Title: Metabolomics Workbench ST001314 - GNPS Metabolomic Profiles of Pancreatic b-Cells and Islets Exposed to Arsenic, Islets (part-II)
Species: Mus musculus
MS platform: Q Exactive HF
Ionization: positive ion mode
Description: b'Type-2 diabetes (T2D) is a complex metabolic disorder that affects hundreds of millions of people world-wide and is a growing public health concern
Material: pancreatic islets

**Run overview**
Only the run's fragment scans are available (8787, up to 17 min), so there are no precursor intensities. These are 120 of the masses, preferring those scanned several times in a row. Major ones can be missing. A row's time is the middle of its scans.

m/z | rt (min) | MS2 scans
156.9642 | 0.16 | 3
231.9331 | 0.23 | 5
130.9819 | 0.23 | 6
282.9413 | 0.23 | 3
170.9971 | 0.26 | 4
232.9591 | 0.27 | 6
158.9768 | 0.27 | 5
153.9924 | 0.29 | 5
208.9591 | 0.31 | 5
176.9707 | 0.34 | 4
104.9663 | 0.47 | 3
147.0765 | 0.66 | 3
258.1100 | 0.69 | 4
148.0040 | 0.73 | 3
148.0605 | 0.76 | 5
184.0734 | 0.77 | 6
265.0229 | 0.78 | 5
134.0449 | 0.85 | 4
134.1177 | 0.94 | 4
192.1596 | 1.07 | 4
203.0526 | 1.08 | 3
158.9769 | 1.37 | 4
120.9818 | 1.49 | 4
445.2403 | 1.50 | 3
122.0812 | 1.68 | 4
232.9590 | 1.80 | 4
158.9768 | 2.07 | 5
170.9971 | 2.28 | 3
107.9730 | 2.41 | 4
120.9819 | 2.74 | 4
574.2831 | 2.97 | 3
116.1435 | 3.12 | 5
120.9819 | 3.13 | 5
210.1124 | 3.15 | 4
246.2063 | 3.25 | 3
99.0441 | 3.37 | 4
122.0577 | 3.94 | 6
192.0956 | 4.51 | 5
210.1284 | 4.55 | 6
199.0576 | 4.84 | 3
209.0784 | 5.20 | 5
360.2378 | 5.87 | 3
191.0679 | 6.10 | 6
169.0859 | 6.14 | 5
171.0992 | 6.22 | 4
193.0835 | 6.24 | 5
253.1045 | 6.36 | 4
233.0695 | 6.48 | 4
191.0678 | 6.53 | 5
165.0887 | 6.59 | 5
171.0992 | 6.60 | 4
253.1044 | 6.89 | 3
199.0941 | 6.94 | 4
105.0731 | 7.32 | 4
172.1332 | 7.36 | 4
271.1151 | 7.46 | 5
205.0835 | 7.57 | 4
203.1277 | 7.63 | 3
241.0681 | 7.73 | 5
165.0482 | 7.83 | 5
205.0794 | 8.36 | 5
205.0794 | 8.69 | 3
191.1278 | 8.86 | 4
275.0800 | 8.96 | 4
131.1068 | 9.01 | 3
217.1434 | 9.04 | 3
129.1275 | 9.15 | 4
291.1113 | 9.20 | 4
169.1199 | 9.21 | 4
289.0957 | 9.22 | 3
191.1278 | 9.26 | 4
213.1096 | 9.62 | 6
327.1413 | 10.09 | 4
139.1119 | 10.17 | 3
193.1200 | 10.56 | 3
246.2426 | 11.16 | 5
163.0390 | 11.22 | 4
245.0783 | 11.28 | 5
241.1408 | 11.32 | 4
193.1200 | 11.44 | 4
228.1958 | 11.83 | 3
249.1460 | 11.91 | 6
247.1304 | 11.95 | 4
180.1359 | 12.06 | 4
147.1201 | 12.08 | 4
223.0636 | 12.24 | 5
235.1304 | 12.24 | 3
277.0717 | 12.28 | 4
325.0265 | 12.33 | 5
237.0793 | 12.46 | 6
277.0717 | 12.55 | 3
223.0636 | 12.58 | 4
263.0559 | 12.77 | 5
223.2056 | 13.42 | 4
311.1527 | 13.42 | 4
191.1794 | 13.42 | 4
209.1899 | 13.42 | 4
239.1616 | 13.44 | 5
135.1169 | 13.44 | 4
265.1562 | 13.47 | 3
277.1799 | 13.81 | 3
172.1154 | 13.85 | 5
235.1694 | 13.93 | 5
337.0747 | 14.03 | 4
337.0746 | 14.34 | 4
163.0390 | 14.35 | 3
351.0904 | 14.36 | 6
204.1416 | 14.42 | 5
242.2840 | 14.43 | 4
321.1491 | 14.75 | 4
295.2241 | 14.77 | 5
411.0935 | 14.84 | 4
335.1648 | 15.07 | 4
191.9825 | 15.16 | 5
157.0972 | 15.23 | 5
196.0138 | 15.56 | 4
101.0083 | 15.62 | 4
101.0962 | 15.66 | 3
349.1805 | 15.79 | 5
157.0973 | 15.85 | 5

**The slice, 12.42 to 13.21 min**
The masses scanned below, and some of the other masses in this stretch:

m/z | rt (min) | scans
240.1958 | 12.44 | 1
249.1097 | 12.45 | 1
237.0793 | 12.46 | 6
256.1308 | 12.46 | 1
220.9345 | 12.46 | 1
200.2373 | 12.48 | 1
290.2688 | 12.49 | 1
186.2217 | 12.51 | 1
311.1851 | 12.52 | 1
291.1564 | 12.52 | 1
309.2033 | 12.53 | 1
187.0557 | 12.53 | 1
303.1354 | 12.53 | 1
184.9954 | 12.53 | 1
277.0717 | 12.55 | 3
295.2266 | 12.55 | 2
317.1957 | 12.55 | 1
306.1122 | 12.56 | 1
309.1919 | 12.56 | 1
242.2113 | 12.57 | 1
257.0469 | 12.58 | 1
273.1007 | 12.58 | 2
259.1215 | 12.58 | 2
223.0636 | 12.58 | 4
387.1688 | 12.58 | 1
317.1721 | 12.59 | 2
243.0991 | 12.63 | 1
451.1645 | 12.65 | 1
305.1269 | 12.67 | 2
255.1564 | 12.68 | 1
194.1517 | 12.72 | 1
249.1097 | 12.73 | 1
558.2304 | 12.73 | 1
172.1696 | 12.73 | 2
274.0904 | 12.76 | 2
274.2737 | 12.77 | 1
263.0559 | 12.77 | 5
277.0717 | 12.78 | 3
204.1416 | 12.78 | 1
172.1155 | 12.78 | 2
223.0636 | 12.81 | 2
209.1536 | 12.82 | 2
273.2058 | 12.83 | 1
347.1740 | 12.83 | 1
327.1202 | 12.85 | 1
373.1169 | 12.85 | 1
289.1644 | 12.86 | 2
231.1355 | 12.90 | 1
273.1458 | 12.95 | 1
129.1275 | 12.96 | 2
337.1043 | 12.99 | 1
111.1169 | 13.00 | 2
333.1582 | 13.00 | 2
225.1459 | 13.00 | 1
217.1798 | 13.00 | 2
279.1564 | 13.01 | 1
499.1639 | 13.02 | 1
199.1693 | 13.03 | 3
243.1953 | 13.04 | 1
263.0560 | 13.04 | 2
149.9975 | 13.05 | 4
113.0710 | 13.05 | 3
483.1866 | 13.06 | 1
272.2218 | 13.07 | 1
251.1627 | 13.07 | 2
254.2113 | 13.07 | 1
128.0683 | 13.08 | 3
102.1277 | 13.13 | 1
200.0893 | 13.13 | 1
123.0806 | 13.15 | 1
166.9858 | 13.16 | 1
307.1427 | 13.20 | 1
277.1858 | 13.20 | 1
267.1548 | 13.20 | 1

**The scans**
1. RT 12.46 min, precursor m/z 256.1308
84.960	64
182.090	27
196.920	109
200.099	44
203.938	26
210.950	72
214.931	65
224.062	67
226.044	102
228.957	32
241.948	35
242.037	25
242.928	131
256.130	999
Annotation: No annotation.

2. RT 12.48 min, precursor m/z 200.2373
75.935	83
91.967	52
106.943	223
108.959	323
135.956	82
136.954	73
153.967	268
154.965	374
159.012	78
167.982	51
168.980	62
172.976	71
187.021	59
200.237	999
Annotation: Ion formula probably C13H30N+. This spectrum alone may not be enough to confirm it.

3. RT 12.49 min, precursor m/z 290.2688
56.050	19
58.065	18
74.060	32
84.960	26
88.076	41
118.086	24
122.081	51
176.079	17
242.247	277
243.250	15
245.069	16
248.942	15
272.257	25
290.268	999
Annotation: C16H36NO3+; most likely C16H35NO3 as [M+H]+. No structure assigned. Class: Organonitrogen compounds.
Peak assignments: 56.050 C3H6N+; 58.065 C3H8N+; 74.060 C3H8NO+; 88.076 C4H10NO+; 118.086 C5H12NO2+; 122.081 C4H12NO3+; 242.247 C15H32NO+ (loss of CH4O2); 290.268 C16H36NO3+ precursor
Possible structures for C16H35NO3 [M+H]+ (probability): N,N-bis(2-hydroxyethyl)dodecan-1-amine oxide, CCCCCCCCCCCC[N+]([O-])(CCO)CCO (0.49); other (0.51)

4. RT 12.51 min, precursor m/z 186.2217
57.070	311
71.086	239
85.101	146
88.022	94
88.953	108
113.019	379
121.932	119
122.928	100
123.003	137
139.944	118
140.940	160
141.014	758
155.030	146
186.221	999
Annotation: Ion formula C12H28N+; adduct and structure open.

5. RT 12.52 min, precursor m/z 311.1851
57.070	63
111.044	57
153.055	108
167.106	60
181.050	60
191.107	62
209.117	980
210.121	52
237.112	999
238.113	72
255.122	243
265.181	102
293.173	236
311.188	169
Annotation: C17H27O5+; most likely C17H26O5 as [M+H]+. No structure assigned.
Peak assignments: 57.070 C4H9+; 111.044 C6H7O2+; 153.055 C8H9O3+; 167.106 C10H15O2+; 181.050 C9H9O4+; 191.107 C12H15O2+; 209.117 C12H17O3+; 237.112 C13H17O4+ (loss of C4H10O); 255.122 C13H19O5+ (loss of C4H8); 311.188 C17H27O5+ precursor

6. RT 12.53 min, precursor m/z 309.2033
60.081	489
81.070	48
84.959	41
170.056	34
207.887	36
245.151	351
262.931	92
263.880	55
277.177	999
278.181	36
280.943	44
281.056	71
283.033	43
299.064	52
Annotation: Mass differences fit CH4O to 277.177.

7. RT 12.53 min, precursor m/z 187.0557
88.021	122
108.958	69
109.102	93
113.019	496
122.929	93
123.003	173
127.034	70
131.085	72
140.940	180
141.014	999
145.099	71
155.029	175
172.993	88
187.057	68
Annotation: Mass differences fit CH4O to 155.029, C2H6O to 141.014.

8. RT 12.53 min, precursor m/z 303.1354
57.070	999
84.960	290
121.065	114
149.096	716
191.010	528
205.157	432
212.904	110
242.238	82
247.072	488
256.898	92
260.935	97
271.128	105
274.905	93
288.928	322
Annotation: C14H24O5P+; most likely C14H23O5P as [M+H]+. No structure assigned. Class: Organic phosphoric acids and derivatives.
Peak assignments: 57.070 C4H9+; 121.065 C8H9O+; 149.096 C10H13O+; 191.010 C6H8O5P+; 247.072 C10H16O5P+ (loss of C4H8)
Possible structures for C14H23O5P [M+H]+ (probability): (3,5-ditert-butyl-4-hydroxyphenyl) dihydrogen phosphate, CC(C)(C)c1cc(OP(=O)(O)O)cc(C(C)(C)C)c1O (0.14); CC(C)(C)c1cc(OP(=O)(O)O)c(C(C)(C)C)cc1O (in silico) (0.04); (2,6-ditert-butyl-4-hydroxyphenyl) dihydrogen phosphate, CC(C)(C)c1cc(O)cc(C(C)(C)C)c1OP(=O)(O)O (0.04); other (0.78)

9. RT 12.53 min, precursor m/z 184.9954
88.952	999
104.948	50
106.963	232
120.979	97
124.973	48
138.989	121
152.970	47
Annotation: Reads as inorganic or metal-containing ion.

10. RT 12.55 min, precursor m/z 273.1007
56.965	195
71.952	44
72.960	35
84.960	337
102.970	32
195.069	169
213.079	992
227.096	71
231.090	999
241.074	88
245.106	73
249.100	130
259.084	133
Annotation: Probably not a sample metabolite as such: calcium adduct ion, CaC11H21O5+.

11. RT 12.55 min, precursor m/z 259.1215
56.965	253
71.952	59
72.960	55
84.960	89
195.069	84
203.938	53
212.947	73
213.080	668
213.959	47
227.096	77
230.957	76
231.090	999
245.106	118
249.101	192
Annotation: Mass differences fit C2H4 to 231.090, C2H6O to 213.080.

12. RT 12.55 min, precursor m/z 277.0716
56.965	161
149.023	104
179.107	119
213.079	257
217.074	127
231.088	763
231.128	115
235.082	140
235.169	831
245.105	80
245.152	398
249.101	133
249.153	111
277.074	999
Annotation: No annotation.

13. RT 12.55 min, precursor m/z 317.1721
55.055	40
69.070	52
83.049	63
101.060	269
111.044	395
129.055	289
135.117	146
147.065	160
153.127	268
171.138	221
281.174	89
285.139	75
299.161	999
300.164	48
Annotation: Ion formula probably C17H26NaO4+. Another ion of the same compound would help confirm this.
Peak assignments: 69.070 C5H9+; 83.049 C5H7O+; 101.060 C5H9O2+; 111.044 C6H7O2+; 129.055 C6H9O3+; 135.117 C10H15+; 147.065 C6H11O4+; 153.127 C10H17O+; 171.138 C10H19O2+; 281.174 C16H25O4+ (loss of CHNa); 299.161 C17H24NaO3+ (loss of H2O)

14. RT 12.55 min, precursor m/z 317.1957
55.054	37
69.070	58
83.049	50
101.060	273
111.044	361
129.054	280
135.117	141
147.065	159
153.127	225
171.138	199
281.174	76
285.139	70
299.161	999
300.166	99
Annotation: C16H29O6+; most likely C16H28O6 as [M+H]+. No structure assigned.
Peak assignments: 69.070 C5H9+; 83.049 C5H7O+; 101.060 C5H9O2+; 111.044 C6H7O2+; 129.054 C6H9O3+; 135.117 C10H15+; 147.065 C6H11O4+; 153.127 C10H17O+; 171.138 C10H19O2+; 281.174 C16H25O4+ (loss of 2 H2O)
Possible structures for C16H28O6 [M+H]+ (probability): O=C(O)CCCCCCCCCOC(=O)CCCCC(=O)O (in silico) (0.14); other (0.86)

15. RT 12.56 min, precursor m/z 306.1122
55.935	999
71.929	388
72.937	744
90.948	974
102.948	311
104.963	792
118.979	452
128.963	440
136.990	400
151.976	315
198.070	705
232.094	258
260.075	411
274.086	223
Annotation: Probably not a sample metabolite as such: iron adduct ion, FeC12H26O5+.

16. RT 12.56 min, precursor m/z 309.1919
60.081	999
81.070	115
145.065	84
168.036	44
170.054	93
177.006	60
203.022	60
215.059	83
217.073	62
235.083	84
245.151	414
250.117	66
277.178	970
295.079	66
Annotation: Unassigned.

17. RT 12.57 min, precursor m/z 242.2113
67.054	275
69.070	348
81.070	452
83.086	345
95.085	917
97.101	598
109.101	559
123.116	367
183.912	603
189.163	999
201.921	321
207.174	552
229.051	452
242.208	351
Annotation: Ion formula C14H28NO2+; adduct and structure open.
Peak assignments: 67.054 C5H7+; 69.070 C5H9+; 81.070 C6H9+; 83.086 C6H11+; 95.085 C7H11+; 97.101 C7H13+; 109.101 C8H13+; 123.116 C9H15+; 189.163 C14H21+ (loss of 2 H2O + NH3); 207.174 C14H23O+ (loss of H2O + NH3)

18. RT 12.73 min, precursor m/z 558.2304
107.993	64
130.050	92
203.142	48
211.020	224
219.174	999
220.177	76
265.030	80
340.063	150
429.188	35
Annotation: C25H40N3O7S2+; most likely C25H39N3O7S2 as [M+H]+. No structure assigned. Class: Carboxylic acids and derivatives.
Peak assignments: 130.050 C5H8NO3+; 203.142 C14H19O+; 219.174 C15H23O+; 340.063 C10H18N3O6S2+
Possible structures for C25H39N3O7S2 [M+H]+ (probability): CC(C)(C)c1cc(CSSCC(NC(=O)CCC(N)C(=O)O)C(=O)NCC(=O)O)cc(C(C)(C)C)c1O (in silico) (0.20); other (0.80)

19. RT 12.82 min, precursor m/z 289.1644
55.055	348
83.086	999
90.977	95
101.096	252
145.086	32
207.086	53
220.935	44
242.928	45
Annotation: C14H25O6+; most likely C14H24O6 as [M+H]+. No structure assigned. Class: Organic carbonic acids and derivatives.
Peak assignments: 55.055 C4H7+; 83.086 C6H11+; 101.096 C6H13O+; 207.086 C8H15O6+ (loss of C6H10)
Possible structures for C14H24O6 [M+H]+ (probability): 1,3,10,12-tetraoxacyclooctadecane-2,11-dione, O=C1OCCCCCCOC(=O)OCCCCCCO1 (0.46); other (0.54)

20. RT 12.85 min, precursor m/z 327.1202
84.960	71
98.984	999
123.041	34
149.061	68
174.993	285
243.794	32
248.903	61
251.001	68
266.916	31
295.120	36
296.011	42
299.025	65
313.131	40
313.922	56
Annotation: Comes out with scan 19, and together they fit one molecule, C14H24O6, as [M+H]+ there and [M+K]+ here. The ion is then C14H24KO6+.
Peak assignments: 98.984 C2H4KO2+

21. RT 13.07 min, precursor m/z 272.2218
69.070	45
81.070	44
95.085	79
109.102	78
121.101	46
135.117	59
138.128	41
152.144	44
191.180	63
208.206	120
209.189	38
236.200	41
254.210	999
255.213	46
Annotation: C15H30NO3+; most likely C15H29NO3 as [M+H]+. No structure assigned.
Peak assignments: 69.070 C5H9+; 81.070 C6H9+; 95.085 C7H11+; 109.102 C8H13+; 121.101 C9H13+; 135.117 C10H15+; 138.128 C9H16N+; 152.144 C10H18N+; 191.180 C14H23+; 208.206 C14H26N+ (loss of CH2O2 + H2O); 236.200 C15H26NO+ (loss of 2 H2O); 254.210 C15H28NO2+ (loss of H2O)
Possible structures for C15H29NO3 [M+H]+ (probability): 15-amino-15-oxopentadecanoic acid, NC(=O)CCCCCCCCCCCCCC(=O)O (in silico) (0.16); other (0.84)

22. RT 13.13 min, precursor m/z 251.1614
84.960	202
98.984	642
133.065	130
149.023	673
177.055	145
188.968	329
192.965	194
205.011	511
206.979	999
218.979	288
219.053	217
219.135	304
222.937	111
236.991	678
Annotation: Mass differences fit CH4O to 219.135.

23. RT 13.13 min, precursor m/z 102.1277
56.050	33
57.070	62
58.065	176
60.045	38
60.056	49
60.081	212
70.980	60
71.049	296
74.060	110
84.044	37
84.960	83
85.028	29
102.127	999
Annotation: Ion formula C6H16N+; adduct and structure open.

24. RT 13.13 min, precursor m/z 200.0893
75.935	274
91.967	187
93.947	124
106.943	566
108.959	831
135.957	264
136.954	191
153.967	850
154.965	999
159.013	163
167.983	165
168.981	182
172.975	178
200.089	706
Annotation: Reads as inorganic or metal-containing ion.

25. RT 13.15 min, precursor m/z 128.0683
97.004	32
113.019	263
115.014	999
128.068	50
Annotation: Ion formula C4H11NNaO2+; adduct and structure open. Another ion of the same compound would help confirm this. Some main peaks are unassigned, so the spectrum may be mixed.

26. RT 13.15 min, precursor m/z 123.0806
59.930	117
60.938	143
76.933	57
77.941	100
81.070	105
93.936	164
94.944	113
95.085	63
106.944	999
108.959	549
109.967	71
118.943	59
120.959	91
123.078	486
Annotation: C8H11O+; most likely C8H10O as [M+H]+. No structure assigned.

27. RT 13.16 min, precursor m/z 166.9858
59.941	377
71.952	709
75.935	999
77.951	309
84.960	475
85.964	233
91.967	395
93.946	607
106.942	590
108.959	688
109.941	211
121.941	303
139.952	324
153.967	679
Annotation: Reads as inorganic or metal-containing ion.

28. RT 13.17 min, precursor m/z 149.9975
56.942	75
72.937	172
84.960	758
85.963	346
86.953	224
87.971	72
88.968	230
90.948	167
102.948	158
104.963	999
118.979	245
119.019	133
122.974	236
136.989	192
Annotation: Reads as inorganic or metal-containing ion.

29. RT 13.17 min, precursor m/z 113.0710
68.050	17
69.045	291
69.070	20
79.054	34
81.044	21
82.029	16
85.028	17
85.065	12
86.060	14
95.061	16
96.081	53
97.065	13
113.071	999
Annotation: Tentatively OCCn1ccnc1 (C5H8N2O, [M+H]+).
Peak assignments: 68.050 C4H6N+ (loss of CH3NO); 69.045 C3H5N2+ (loss of C2H4O); 81.044 C4H5N2+ (loss of CH4O); 82.029 C4H4NO+ (loss of CH5N); 86.060 C4H8NO+ (loss of HCN); 95.061 C5H7N2+ (loss of H2O); 113.071 C5H9N2O+ precursor
Possible structures for C5H8N2O [M+H]+ (probability): OCCn1ccnc1 (0.58); other (0.42)

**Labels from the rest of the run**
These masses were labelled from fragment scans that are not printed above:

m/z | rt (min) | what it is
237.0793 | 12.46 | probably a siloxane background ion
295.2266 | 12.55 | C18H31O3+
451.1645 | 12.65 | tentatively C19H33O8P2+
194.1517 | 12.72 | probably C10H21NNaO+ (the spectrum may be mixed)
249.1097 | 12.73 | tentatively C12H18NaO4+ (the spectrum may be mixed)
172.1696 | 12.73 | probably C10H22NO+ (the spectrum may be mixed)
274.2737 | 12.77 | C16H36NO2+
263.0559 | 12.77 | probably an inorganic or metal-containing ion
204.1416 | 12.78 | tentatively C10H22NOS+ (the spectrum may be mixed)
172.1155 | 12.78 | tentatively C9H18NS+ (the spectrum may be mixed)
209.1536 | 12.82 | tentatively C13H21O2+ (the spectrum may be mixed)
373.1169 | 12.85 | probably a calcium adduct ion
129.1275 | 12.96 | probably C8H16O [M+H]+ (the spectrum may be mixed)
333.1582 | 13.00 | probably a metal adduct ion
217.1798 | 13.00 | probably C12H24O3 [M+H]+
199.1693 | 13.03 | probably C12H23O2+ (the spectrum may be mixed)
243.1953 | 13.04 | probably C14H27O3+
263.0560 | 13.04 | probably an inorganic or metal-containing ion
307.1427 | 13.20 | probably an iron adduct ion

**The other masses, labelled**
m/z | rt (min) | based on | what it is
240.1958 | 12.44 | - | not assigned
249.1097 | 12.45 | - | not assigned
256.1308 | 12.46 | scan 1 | not assigned
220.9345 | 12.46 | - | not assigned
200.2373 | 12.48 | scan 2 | tentatively C13H30N+
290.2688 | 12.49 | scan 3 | probably C16H35NO3 [M+H]+
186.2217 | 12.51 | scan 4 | probably C12H28N+
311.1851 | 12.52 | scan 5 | probably C17H26O5 [M+H]+
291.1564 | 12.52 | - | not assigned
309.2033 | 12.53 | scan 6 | not assigned
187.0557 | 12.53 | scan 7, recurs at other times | not assigned (perhaps background, or a peak's tail)
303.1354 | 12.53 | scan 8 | probably C14H23O5P [M+H]+
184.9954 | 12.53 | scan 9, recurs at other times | probably an inorganic or metal-containing ion (perhaps background, or a peak's tail)
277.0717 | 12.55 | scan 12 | not assigned
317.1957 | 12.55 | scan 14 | probably C16H28O6 [M+H]+
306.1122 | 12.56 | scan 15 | probably an iron adduct ion
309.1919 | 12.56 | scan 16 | not assigned
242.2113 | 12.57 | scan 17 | C14H28NO2+
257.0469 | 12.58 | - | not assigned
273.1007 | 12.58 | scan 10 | probably a calcium adduct ion
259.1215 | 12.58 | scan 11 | not assigned
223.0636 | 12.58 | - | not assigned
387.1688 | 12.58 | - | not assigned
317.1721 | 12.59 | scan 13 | tentatively C17H26NaO4+
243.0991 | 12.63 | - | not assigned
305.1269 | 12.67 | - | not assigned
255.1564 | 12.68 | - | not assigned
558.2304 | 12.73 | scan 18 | probably C25H39N3O7S2 [M+H]+
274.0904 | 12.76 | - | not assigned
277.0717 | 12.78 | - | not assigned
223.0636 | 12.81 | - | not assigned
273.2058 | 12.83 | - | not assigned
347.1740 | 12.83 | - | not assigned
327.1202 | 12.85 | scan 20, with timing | probably [M+K]+ of the molecule that gives 289.1644 (C14H24O6)
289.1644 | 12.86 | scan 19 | probably C14H24O6 [M+H]+
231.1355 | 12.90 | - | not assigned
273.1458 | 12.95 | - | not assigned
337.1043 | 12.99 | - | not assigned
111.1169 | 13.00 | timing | probably [M+H-H2O]+ of the molecule that gives 129.1275 (C8H16O)
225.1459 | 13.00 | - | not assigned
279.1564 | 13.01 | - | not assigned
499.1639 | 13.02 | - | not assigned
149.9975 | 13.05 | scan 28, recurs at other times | probably an inorganic or metal-containing ion (perhaps background, or a peak's tail)
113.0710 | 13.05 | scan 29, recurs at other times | tentatively OCCn1ccnc1, C5H8N2O [M+H]+ (perhaps background, or a peak's tail)
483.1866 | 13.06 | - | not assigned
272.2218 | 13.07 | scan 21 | probably C15H29NO3 [M+H]+
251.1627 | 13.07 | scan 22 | not assigned
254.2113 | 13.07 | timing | probably [M+H-H2O]+ of the molecule that gives 272.2218 (C15H29NO3)
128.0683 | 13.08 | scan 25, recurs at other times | probably C4H11NNaO2+ (the spectrum may be mixed) (perhaps background, or a peak's tail)
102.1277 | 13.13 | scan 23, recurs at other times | probably C6H16N+ (perhaps background, or a peak's tail)
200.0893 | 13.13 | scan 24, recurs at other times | probably an inorganic or metal-containing ion (perhaps background, or a peak's tail)
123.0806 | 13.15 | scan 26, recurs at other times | probably C8H10O [M+H]+ (perhaps background, or a peak's tail)
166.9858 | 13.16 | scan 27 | probably an inorganic or metal-containing ion
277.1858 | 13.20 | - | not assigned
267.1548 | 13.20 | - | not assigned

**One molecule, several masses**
- At 12.86 min, 2 masses probably come from one molecule, C14H24O6: 289.1644 [M+H]+ and 327.1202 [M+K]+.
- At 12.96 min, 2 masses probably come from one molecule, C8H16O: 129.1275 [M+H]+ and 111.1169 [M+H-H2O]+.
- At 13.07 min, 2 masses probably come from one molecule, C15H29NO3: 272.2218 [M+H]+ and 254.2113 [M+H-H2O]+.